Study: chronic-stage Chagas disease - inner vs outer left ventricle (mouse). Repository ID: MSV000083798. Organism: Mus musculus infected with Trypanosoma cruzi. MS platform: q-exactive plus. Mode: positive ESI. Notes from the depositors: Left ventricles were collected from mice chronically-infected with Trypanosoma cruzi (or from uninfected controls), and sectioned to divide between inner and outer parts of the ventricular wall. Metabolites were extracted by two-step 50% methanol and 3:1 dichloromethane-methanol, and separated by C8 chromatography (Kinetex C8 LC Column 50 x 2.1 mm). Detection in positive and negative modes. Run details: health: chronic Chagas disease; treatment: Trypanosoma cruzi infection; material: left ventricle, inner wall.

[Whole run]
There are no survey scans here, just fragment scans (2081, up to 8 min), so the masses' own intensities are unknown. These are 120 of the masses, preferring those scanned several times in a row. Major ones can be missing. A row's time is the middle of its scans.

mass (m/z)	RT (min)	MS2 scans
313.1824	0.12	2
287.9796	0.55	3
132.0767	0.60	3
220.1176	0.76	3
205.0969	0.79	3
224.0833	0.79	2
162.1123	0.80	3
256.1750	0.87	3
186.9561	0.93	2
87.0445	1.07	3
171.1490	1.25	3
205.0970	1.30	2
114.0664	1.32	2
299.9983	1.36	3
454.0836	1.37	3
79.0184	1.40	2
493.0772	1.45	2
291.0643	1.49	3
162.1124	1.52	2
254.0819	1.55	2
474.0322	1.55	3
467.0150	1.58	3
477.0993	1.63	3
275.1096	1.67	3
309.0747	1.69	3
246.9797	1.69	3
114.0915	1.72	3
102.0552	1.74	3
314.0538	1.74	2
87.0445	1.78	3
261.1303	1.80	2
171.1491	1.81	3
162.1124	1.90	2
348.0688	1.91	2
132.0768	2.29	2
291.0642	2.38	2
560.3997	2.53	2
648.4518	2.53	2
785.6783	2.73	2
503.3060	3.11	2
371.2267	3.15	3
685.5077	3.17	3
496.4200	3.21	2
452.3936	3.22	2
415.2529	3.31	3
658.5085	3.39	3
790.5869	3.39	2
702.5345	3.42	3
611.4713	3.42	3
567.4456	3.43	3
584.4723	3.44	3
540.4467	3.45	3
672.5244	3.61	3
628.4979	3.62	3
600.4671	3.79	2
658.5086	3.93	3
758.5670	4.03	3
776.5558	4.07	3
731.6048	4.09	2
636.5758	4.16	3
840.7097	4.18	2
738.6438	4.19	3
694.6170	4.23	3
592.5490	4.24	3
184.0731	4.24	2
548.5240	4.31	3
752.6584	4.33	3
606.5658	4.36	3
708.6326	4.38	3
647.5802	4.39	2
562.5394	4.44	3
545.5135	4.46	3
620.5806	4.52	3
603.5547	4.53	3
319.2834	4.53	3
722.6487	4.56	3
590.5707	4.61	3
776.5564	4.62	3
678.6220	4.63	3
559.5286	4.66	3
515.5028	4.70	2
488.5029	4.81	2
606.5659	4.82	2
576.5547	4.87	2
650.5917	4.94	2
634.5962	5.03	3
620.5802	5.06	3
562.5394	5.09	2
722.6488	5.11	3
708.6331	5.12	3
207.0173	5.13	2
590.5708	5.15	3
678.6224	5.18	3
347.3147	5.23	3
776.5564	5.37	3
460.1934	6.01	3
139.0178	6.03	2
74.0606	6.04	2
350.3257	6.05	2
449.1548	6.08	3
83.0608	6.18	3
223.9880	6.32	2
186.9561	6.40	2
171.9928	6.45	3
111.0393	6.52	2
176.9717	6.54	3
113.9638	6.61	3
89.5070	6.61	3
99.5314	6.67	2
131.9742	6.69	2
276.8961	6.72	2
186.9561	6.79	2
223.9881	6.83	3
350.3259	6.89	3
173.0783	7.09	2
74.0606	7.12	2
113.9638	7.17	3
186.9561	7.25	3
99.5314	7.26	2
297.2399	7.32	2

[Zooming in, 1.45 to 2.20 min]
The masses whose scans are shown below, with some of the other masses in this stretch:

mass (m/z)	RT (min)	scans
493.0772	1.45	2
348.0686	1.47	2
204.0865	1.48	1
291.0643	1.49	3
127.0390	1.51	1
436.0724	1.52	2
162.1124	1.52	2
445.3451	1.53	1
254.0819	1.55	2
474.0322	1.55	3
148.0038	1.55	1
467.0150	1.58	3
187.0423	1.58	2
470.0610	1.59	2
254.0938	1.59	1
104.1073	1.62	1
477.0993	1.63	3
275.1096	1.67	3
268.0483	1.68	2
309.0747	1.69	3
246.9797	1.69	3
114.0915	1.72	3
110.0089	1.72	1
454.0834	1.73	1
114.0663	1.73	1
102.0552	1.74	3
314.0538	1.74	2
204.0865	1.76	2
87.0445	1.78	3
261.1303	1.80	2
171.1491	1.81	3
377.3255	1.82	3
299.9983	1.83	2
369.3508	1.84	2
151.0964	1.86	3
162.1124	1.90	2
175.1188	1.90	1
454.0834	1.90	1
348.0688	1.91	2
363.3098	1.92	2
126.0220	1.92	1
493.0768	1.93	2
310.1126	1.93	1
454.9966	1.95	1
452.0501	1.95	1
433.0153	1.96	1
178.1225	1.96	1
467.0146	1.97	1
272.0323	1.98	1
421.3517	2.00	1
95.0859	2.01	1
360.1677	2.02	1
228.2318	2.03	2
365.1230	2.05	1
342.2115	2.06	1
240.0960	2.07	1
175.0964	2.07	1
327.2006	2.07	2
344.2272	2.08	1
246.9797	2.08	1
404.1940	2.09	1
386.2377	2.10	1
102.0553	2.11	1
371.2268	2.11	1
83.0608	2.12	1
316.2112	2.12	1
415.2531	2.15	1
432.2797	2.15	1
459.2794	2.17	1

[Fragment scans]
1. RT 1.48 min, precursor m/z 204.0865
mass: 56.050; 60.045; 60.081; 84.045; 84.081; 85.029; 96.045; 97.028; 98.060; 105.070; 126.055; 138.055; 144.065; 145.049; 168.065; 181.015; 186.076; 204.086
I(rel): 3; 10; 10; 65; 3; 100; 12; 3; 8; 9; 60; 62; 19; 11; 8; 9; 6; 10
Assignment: [M+H-H2O]+ of C8H15NO6; best candidate, uncertain: N-acetylglucosamine, CC(=O)NC1C(O)OC(CO)C(O)C1O. (p = 0.57). Likely class: Organooxygen compounds.
Peak assignments:
m/z 204.086 C8H14NO5+ (precursor)
m/z 186.076 C8H12NO4+ loss of H2O
m/z 168.065 C8H10NO3+ loss of 2 H2O
m/z 145.049 C6H9O4+ loss of C2H5NO
m/z 144.065 C6H10NO3+ loss of C2H4O2
m/z 138.055 C7H8NO2+
m/z 126.055 C6H8NO2+ loss of C2H6O3
m/z 98.060 C5H8NO+ loss of C3H6O4
m/z 96.045 C5H6NO+ loss of C3H8O4
m/z 85.029 C4H5O2+ loss of C4H9NO3
m/z 84.045 C4H6NO+ loss of C4H8O4
m/z 60.081 C3H10N+ loss of C5H4O5
m/z 60.045 C2H6NO+ loss of C6H8O4
Possible structures (probability):
N-acetylglucosamine, CC(=O)NC1C(O)OC(CO)C(O)C1O as [M+H-H2O]+ 57%
N-Acetyl-glucopyranosylamine, CC(=O)NC1OC(CO)C(O)C(O)C1O as [M+H-H2O]+ 9%
CC1=NC2C(O1)OC(CO)C(O)C2O as [M+H]+ 3%
something else 31%

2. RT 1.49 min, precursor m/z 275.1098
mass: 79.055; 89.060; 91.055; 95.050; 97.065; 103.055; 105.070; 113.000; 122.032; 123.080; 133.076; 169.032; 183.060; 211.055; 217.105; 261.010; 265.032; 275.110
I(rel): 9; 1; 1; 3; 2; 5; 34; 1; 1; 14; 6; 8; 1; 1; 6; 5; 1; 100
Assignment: Likely formula C16H18O2S ([M+H]+, ion C16H19O2S+). (p = 0.87).
Peak assignments:
m/z 275.110 C16H19O2S+ (precursor)
m/z 217.105 C14H17S+ loss of C2H2O2
m/z 169.032 C8H9O2S+ loss of C8H10
m/z 123.080 C8H11O+ loss of C8H8OS
m/z 105.070 C8H9+ loss of C8H10O2S
m/z 103.055 C8H7+ loss of C8H12O2S
m/z 97.065 C6H9O+ loss of C10H10OS
m/z 95.050 C6H7O+ loss of C10H12OS
m/z 79.055 C6H7+ loss of C10H12O2S
Possible structures for C16H18O2S [M+H]+ (probability):
4-(3,4-dimethylphenyl)sulfonyl-1,2-dimethylbenzene, Cc1ccc(S(=O)(=O)c2ccc(C)c(C)c2)cc1C 50%
1-(3,5-dimethylphenyl)sulfonyl-3,5-dimethylbenzene, Cc1cc(C)cc(S(=O)(=O)c2cc(C)cc(C)c2)c1 7%
1-ethyl-3-(3-ethylphenyl)sulfonylbenzene, CCc1cccc(S(=O)(=O)c2cccc(CC)c2)c1 6%
2-(2,5-dimethylphenyl)sulfonyl-1,4-dimethylbenzene, Cc1ccc(C)c(S(=O)(=O)c2cc(C)ccc2C)c1 4%
1-(2,4-dimethylphenyl)sulfonyl-2,4-dimethylbenzene, Cc1ccc(S(=O)(=O)c2ccc(C)cc2C)c(C)c1 4%
something else 29%

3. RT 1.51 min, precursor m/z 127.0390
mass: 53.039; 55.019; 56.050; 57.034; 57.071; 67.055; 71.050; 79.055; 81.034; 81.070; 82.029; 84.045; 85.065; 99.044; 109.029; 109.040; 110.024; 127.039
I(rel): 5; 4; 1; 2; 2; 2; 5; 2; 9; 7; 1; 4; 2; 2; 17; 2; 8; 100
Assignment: Ion formula C6H7O3+; adduct and structure open. (p = 1.00).
Peak assignments:
m/z 127.039 C6H7O3+ (precursor)
m/z 109.029 C6H5O2+ loss of H2O
m/z 99.044 C5H7O2+ loss of CO
m/z 81.034 C5H5O+ loss of CH2O2
m/z 71.050 C4H7O+ loss of C2O2
m/z 57.034 C3H5O+ loss of C3H2O2
m/z 55.019 C3H3O+ loss of C3H4O2
m/z 53.039 C4H5+ loss of C2H2O3

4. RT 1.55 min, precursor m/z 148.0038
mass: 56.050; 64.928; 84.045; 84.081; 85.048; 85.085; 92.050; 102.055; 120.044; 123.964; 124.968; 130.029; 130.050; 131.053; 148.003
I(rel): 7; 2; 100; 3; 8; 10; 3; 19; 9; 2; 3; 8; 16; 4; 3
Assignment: Best ion formula, uncertain: C2H7NNaO3S+. Another ion of the same compound would help confirm this. Some main peaks are unassigned, so the spectrum may be mixed.

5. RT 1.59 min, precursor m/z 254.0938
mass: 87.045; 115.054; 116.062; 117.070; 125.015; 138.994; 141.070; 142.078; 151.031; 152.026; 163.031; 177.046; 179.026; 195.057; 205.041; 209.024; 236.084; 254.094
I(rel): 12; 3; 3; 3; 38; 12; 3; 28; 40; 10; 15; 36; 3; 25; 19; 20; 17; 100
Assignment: Likely formula C13H16ClNO2 ([M+H]+, ion C13H17ClNO2+). (p = 0.97).
Peak assignments:
m/z 254.094 C13H17ClNO2+ (precursor)
m/z 236.084 C13H15ClNO+ loss of H2O
m/z 205.041 C12H10ClO+
m/z 195.057 C11H12ClO+ loss of C2H5NO
m/z 179.026 C10H8ClO+ loss of C3H9NO
m/z 177.046 C11H10Cl+ loss of C2H7NO2
m/z 163.031 C10H8Cl+ loss of C3H9NO2
m/z 152.026 C8H7ClN+ loss of C5H10O2
m/z 151.031 C9H8Cl+ loss of C4H9NO2
m/z 142.078 C11H10+•
m/z 141.070 C11H9+
m/z 138.994 C7H4ClO+ loss of C6H13NO
m/z 125.015 C7H6Cl+ loss of C6H11NO2
m/z 117.070 C9H9+ loss of C4H8ClNO2
m/z 115.054 C9H7+ loss of C4H10ClNO2
m/z 87.045 C4H7O2+ loss of C9H10ClN
Possible structures for C13H16ClNO2 [M+H]+ (probability):
Cyclohexanone, 2-(2-chlorophenyl)-6-hydroxy-2-(methylamino), CNC1(c2ccccc2Cl)CCCC(O)C1=O 26%
4-Hydroxyketamine, CNC1(c2ccccc2Cl)CC(O)CCC1=O 12%
CNC1(c2ccccc2Cl)CCC(O)CC1=O 11%
something else 51%

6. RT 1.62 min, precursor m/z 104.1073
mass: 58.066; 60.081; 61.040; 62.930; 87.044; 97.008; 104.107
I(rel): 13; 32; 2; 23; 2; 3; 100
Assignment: Best structure, with high confidence: Choline, C[N+](C)(C)CCO (C5H14NO, [M]+). (p = 0.95).
Peak assignments:
m/z 104.107 C5H14NO+ (precursor)
m/z 60.081 C3H10N+ protonated trimethylamine
m/z 58.066 C3H8N+ dimethyliminium
Possible structures for C5H14NO [M]+ (probability):
Choline, C[N+](C)(C)CCO 95%
something else 5%

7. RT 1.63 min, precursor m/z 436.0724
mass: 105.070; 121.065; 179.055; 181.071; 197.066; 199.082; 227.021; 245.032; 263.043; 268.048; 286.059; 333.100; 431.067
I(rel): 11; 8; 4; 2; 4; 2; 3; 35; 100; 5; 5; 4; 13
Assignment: Candidate ion formulas, none certain: C16H22NO9S2+ 0.82. Assuming C16H22NO9S2+: fragment formulas: 333.100 C14H21O7S+, 286.059 C8H16NO8S+, 268.048 C8H14NO7S+, 263.043 C6H15O9S+, 245.032 C6H13O8S+, 179.055 C6H11O6+, 121.065 C8H9O+, 105.070 C8H9+.

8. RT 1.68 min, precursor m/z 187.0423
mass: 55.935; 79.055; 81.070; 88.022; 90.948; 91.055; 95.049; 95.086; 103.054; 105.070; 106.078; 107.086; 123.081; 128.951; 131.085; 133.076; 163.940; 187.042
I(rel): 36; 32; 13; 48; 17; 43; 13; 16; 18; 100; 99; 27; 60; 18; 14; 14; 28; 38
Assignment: Likely formula C8H10O3S ([M+H]+, ion C8H11O3S+). (p = 0.95). Likely class: Benzene and substituted derivatives.
Peak assignments:
m/z 187.042 C8H11O3S+ (precursor)
m/z 123.081 C8H11O+ loss of O2S
m/z 107.086 C8H11+ loss of SO3
m/z 106.078 C8H10+•
m/z 105.070 C8H9+ loss of H2O3S
m/z 103.054 C8H7+
m/z 95.086 C7H11+ loss of CO3S
m/z 95.049 C6H7O+ loss of C2H4O2S
m/z 91.055 C7H7+ loss of CH4O3S
m/z 81.070 C6H9+ loss of C2H2O3S
m/z 79.055 C6H7+ loss of C2H4O3S
Possible structures for C8H10O3S [M+H]+ (probability):
3,5-dimethylbenzenesulfonic acid, Cc1cc(C)cc(S(=O)(=O)O)c1 12%
3,4-dimethylbenzenesulfonic acid, Cc1ccc(S(=O)(=O)O)cc1C 7%
something else 81%

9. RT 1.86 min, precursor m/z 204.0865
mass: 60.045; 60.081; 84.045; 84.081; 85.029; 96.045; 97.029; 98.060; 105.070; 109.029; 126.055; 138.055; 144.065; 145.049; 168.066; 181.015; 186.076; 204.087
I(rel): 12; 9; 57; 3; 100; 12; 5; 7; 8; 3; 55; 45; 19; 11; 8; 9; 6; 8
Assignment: Ion formula C8H14NO5+; adduct and structure open. (p = 1.00).
Peak assignments:
m/z 204.087 C8H14NO5+ (precursor)
m/z 186.076 C8H12NO4+ loss of H2O
m/z 168.066 C8H10NO3+ loss of 2 H2O
m/z 145.049 C6H9O4+ loss of C2H5NO
m/z 144.065 C6H10NO3+ loss of C2H4O2
m/z 138.055 C7H8NO2+
m/z 126.055 C6H8NO2+ loss of C2H6O3
m/z 98.060 C5H8NO+ loss of C3H6O4
m/z 97.029 C5H5O2+ loss of C3H9NO3
m/z 96.045 C5H6NO+ loss of C3H8O4
m/z 85.029 C4H5O2+ loss of C4H9NO3
m/z 84.045 C4H6NO+ loss of C4H8O4
m/z 60.081 C3H10N+ loss of C5H4O5
m/z 60.045 C2H6NO+ loss of C6H8O4

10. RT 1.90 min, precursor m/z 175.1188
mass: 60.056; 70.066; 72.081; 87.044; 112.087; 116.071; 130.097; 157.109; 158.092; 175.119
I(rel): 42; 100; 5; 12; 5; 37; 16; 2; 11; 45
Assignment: Level 2: Arginine | C6H14N4O2 | [M+H]+ | N=C(N)NCCCC(N)C(=O)O.
Peak assignments:
m/z 175.119 C6H15N4O2+ (precursor)
m/z 158.092 C6H12N3O2+ loss of NH3
m/z 130.097 C5H12N3O+ loss of CH3NO
m/z 116.071 C5H10NO2+ (piece *CCCC(N)C(=O)O)
m/z 112.087 C5H10N3+ loss of CH5NO2
m/z 72.081 C4H10N+ loss of C2H5N3O2
m/z 70.066 C4H8N+ loss of C2H7N3O2

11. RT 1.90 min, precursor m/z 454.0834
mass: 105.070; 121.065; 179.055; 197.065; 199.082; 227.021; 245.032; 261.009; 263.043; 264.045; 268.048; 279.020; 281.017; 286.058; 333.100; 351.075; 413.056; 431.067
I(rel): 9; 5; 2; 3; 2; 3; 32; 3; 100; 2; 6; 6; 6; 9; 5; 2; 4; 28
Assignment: Fragments with one fitting formula: 121.065 C8H9O+, 105.070 C8H9+.

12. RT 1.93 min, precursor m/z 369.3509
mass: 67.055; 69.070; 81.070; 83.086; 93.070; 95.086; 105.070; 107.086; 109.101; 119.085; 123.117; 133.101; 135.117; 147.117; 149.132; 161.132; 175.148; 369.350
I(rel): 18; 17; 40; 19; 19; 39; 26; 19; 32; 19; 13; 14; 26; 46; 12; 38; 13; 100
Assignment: Ion formula C27H45+; adduct and structure open. (p = 1.00).
Peak assignments:
m/z 369.350 C27H45+ (precursor)
m/z 175.148 C13H19+ loss of C14H26
m/z 161.132 C12H17+
m/z 149.132 C11H17+
m/z 147.117 C11H15+
m/z 135.117 C10H15+
m/z 123.117 C9H15+
m/z 119.085 C9H11+
m/z 109.101 C8H13+
m/z 107.086 C8H11+
m/z 105.070 C8H9+
m/z 95.086 C7H11+
m/z 93.070 C7H9+
m/z 83.086 C6H11+
m/z 81.070 C6H9+
m/z 69.070 C5H9+
m/z 67.055 C5H7+

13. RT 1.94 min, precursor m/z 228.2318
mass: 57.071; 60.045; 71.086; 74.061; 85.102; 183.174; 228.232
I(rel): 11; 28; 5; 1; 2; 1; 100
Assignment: Likely formula C14H29NO ([M+H]+, ion C14H30NO+). (p = 0.93).
Peak assignments:
m/z 228.232 C14H30NO+ (precursor)
m/z 85.102 C6H13+ loss of C8H17NO
m/z 71.086 C5H11+ loss of C9H19NO
m/z 60.045 C2H6NO+ loss of C12H24
m/z 57.071 C4H9+ loss of C10H21NO
Possible structures for C14H29NO [M+H]+ (probability):
N-dodecylacetamide, CCCCCCCCCCCCNC(C)=O 32%
something else 68%

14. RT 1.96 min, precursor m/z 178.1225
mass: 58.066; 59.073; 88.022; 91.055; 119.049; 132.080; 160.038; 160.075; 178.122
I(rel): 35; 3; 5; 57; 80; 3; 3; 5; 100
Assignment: Ion formula C11H16NO+; adduct and structure open. (p = 1.00).
Peak assignments:
m/z 178.122 C11H16NO+ (precursor)
m/z 119.049 C8H7O+ loss of C3H9N
m/z 91.055 C7H7+ loss of C4H9NO
m/z 58.066 C3H8N+ loss of C8H8O
Possible structures for C11H16NO [M]+ (probability):
trimethyl(phenacyl)azanium, C[N+](C)(C)CC(=O)c1ccccc1 52%
something else 48%

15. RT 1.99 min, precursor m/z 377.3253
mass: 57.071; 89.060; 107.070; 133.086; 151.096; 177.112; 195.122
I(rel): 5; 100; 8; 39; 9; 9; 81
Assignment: Likely formula C21H44O5 ([M+H]+, ion C21H45O5+). (p = 0.98).
Peak assignments:
m/z 195.122 C8H19O5+ loss of C13H26
m/z 151.096 C6H15O4+
m/z 107.070 C4H11O3+
m/z 57.071 C4H9+
Possible structures for C21H44O5 [M+H]+ (probability):
2-[2-[2-(2-tridecoxyethoxy)ethoxy]ethoxy]ethanol, CCCCCCCCCCCCCOCCOCCOCCOCCO 33%
something else 67%

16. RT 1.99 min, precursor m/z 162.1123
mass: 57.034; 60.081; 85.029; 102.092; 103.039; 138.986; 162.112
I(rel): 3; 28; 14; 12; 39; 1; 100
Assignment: Ion formula C7H16NO3+; adduct and structure open. (p = 1.00).
Peak assignments:
m/z 162.112 C7H16NO3+ (precursor)
m/z 103.039 C4H7O3+ loss of C3H9N
m/z 102.092 C5H12NO+ loss of C2H4O2
m/z 85.029 C4H5O2+
m/z 60.081 C3H10N+ loss of C4H6O3
m/z 57.034 C3H5O+ loss of C4H11NO2

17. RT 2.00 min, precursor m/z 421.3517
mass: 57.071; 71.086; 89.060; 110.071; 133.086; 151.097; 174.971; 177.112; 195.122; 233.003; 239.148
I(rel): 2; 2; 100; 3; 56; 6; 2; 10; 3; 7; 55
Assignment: Likely formula C23H48O6 ([M+H]+, ion C23H49O6+). (p = 0.98).
Peak assignments:
m/z 239.148 C10H23O6+ loss of C13H26
m/z 151.097 C6H15O4+
Possible structures for C23H48O6 [M+H]+ (probability):
2-[2-[2-[2-(2-tridecoxyethoxy)ethoxy]ethoxy]ethoxy]ethanol, CCCCCCCCCCCCCOCCOCCOCCOCCOCCO 16%
CCCCCCCCCCCC(C)OCCOCCOCCOCCOCCO (in silico) 8%
something else 76%

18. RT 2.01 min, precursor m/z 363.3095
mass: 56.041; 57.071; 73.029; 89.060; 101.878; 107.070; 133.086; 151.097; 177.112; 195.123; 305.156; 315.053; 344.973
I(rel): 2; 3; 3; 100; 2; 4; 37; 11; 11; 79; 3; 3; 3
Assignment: Likely formula C20H42O5 ([M+H]+, ion C20H43O5+). (p = 0.98). Likely class: Organooxygen compounds.
Peak assignments:
m/z 195.123 C8H19O5+ loss of C12H24
m/z 151.097 C6H15O4+

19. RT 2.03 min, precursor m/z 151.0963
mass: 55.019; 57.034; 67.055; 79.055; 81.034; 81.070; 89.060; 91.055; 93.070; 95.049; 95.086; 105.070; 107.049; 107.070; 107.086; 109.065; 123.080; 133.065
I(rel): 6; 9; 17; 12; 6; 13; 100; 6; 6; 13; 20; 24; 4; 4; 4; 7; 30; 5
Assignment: Likely formula C6H14O4 ([M+H]+, ion C6H15O4+). (p = 0.99).
Peak assignments:
m/z 89.060 C4H9O2+ loss of C2H6O2
m/z 81.034 C5H5O+
m/z 79.055 C6H7+
m/z 67.055 C5H7+
m/z 57.034 C3H5O+
m/z 55.019 C3H3O+
Possible structures for C6H14O4 [M+H]+ (probability):
Triethylene glycol, OCCOCCOCCO 62%
something else 38%

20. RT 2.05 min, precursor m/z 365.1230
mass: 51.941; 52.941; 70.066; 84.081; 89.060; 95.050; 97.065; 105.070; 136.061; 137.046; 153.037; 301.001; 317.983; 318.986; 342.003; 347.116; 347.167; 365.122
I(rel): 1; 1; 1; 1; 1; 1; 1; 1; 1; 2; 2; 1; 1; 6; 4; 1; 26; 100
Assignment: Fragments with one fitting formula: 137.046 C5H5N4O+, 89.060 C4H9O2+.

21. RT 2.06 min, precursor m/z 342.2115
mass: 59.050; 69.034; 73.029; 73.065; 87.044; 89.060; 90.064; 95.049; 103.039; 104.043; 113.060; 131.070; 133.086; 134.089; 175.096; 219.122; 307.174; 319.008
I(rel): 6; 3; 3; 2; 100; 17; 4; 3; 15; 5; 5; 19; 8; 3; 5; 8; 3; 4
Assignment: Likely formula C14H28O8 ([M+NH4]+, ion C14H32NO8+). (p = 0.95).
Peak assignments:
m/z 175.096 C8H15O4+
m/z 131.070 C6H11O3+
m/z 113.060 C6H9O2+
m/z 103.039 C4H7O3+
m/z 89.060 C4H9O2+
m/z 87.044 C4H7O2+
m/z 59.050 C3H7O+
Possible structures for C14H28O8 [M+NH4]+ (probability):
formylmethyl hexaethylene glycol, O=CCOCCOCCOCCOCCOCCOCCO 19%
O=C(O)CCCOCCOCCOCCOCCOCCO (in silico) 4%
1,4,7,10,13,16-hexaoxacycloicosane-18,19-diol, OC1COCCOCCOCCOCCOCCOCC1O 4%
something else 73%

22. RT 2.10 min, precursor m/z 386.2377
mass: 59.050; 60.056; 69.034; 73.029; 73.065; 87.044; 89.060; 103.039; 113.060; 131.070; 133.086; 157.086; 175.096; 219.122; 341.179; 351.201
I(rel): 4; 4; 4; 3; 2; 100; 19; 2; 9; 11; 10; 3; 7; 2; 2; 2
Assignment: Likely formula C16H32O9 ([M+NH4]+, ion C16H36NO9+). (p = 0.96).
Peak assignments:
m/z 175.096 C8H15O4+
m/z 131.070 C6H11O3+
m/z 113.060 C6H9O2+
m/z 89.060 C4H9O2+
m/z 87.044 C4H7O2+
m/z 59.050 C3H7O+
Possible structures for C16H32O9 [M+NH4]+ (probability):
CC(=O)OCCOCCOCCOCCOCCOCCOCCO (in silico) 7%
COC(=O)CCOCCOCCOCCOCCOCCOCCO 3%
something else 90%

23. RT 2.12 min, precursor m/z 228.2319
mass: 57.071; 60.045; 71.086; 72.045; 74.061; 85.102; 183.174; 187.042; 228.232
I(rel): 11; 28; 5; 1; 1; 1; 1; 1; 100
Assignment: Likely formula C14H29NO ([M+H]+, ion C14H30NO+). (p = 0.93).
Peak assignments:
m/z 228.232 C14H30NO+ (precursor)
m/z 85.102 C6H13+ loss of C8H17NO
m/z 71.086 C5H11+ loss of C9H19NO
m/z 60.045 C2H6NO+ loss of C12H24
m/z 57.071 C4H9+ loss of C10H21NO
Possible structures for C14H29NO [M+H]+ (probability):
N-dodecylacetamide, CCCCCCCCCCCCNC(C)=O 32%
something else 68%

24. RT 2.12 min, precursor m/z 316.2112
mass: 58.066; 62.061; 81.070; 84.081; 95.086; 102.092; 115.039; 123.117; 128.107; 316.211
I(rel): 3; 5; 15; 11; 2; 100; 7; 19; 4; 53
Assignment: Likely formula C16H29NO5 ([M+H]+, ion C16H30NO5+). (p = 0.90).
Peak assignments:
m/z 316.211 C16H30NO5+ (precursor)
m/z 123.117 C9H15+ loss of C7H15NO5
m/z 115.039 C5H7O3+
m/z 102.092 C5H12NO+
m/z 84.081 C5H10N+
m/z 81.070 C6H9+
m/z 62.061 C2H8NO+
Possible structures for C16H29NO5 [M+H]+ (probability):
COC(=O)CCC(=O)OCCN1C(C)(C)CC(O)CC1(C)C 11%
CC1(C)CC(OC(=O)CCCC(=O)O)CC(C)(C)N1CCO (in silico) 3%
COC(=O)CCC(=O)OC1CC(C)(C)N(CCO)C(C)(C)C1 (in silico) 3%
something else 83%

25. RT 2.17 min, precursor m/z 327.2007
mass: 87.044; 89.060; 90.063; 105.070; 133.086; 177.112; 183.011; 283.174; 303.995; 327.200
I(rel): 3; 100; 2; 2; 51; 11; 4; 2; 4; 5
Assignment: Ion formula C14H31O8+; adduct and structure open. May be an in-source fragment. (p = 1.00).
Peak assignments:
m/z 327.200 C14H31O8+ (precursor)
m/z 89.060 C4H9O2+

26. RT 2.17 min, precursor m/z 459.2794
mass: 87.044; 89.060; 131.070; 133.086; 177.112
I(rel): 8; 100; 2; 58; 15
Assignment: Ion formula C20H43O11+; adduct and structure open. (p = 0.99).
Peak assignments:
m/z 89.060 C4H9O2+
m/z 87.044 C4H7O2+

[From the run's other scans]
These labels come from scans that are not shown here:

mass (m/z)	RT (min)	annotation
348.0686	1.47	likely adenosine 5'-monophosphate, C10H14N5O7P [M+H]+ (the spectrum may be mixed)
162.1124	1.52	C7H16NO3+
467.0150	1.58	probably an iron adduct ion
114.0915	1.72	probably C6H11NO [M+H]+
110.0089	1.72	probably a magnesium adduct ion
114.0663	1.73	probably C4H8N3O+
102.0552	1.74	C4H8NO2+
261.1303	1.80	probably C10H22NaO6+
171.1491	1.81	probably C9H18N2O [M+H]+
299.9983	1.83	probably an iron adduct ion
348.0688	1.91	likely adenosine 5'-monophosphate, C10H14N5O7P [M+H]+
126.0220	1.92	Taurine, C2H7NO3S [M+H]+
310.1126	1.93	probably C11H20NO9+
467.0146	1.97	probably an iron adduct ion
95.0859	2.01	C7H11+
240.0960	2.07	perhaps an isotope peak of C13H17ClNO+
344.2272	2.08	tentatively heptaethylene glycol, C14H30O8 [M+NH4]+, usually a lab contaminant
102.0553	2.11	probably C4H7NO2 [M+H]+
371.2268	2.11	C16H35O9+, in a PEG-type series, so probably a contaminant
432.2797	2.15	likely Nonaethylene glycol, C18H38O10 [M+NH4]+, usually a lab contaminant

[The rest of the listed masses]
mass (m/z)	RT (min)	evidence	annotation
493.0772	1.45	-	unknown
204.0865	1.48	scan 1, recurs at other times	tentatively N-acetylglucosamine, C8H15NO6 [M+H-H2O]+ (perhaps background, or a peak's tail)
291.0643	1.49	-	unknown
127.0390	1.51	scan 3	C6H7O3+
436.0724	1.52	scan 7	unknown
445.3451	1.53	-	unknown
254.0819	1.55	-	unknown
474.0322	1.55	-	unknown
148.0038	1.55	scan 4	tentatively C2H7NNaO3S+ (the spectrum may be mixed)
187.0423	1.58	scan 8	probably C8H10O3S [M+H]+
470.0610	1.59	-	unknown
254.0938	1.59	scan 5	probably C13H16ClNO2 [M+H]+
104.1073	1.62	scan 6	Choline, C5H14NO [M]+
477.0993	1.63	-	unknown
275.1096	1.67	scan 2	probably C16H18O2S [M+H]+
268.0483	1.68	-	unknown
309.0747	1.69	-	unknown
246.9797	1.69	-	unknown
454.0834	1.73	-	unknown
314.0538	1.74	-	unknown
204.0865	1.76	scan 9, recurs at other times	C8H14NO5+ (perhaps background, or a peak's tail)
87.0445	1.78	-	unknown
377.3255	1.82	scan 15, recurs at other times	probably C21H44O5 [M+H]+ (perhaps background, or a peak's tail)
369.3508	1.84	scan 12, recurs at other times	C27H45+ (perhaps background, or a peak's tail)
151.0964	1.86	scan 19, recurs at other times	probably C6H14O4 [M+H]+ (perhaps background, or a peak's tail)
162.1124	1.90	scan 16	C7H16NO3+
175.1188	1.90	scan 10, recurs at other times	putatively Arginine, C6H14N4O2 [M+H]+ (perhaps background, or a peak's tail)
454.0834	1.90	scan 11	unknown
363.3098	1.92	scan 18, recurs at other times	probably C20H42O5 [M+H]+ (perhaps background, or a peak's tail)
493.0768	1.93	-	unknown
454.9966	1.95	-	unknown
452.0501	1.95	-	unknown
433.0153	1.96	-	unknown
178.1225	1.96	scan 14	C11H16NO+
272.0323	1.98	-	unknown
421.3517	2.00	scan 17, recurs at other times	probably C23H48O6 [M+H]+ (perhaps background, or a peak's tail)
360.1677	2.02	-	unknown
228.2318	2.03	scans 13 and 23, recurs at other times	probably C14H29NO [M+H]+ (perhaps background, or a peak's tail)
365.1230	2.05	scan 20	unknown
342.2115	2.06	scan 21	probably C14H28O8 [M+NH4]+
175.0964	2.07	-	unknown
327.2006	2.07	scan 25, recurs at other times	C14H31O8+ (perhaps background, or a peak's tail)
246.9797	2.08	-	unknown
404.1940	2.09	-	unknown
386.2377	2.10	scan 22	probably C16H32O9 [M+NH4]+
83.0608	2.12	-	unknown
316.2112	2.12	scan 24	probably C16H29NO5 [M+H]+
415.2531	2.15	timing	probably [M+H]+ of the molecule that gives 432.2797 (likely Nonaethylene glycol), usually a lab contaminant
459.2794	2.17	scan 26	C20H43O11+, in a PEG-type series, so probably a contaminant

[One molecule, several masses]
- At 2.15 min, 2 masses probably come from one molecule, likely Nonaethylene glycol (C18H38O10), usually a lab contaminant: 432.2797 [M+NH4]+ and 415.2531 [M+H]+.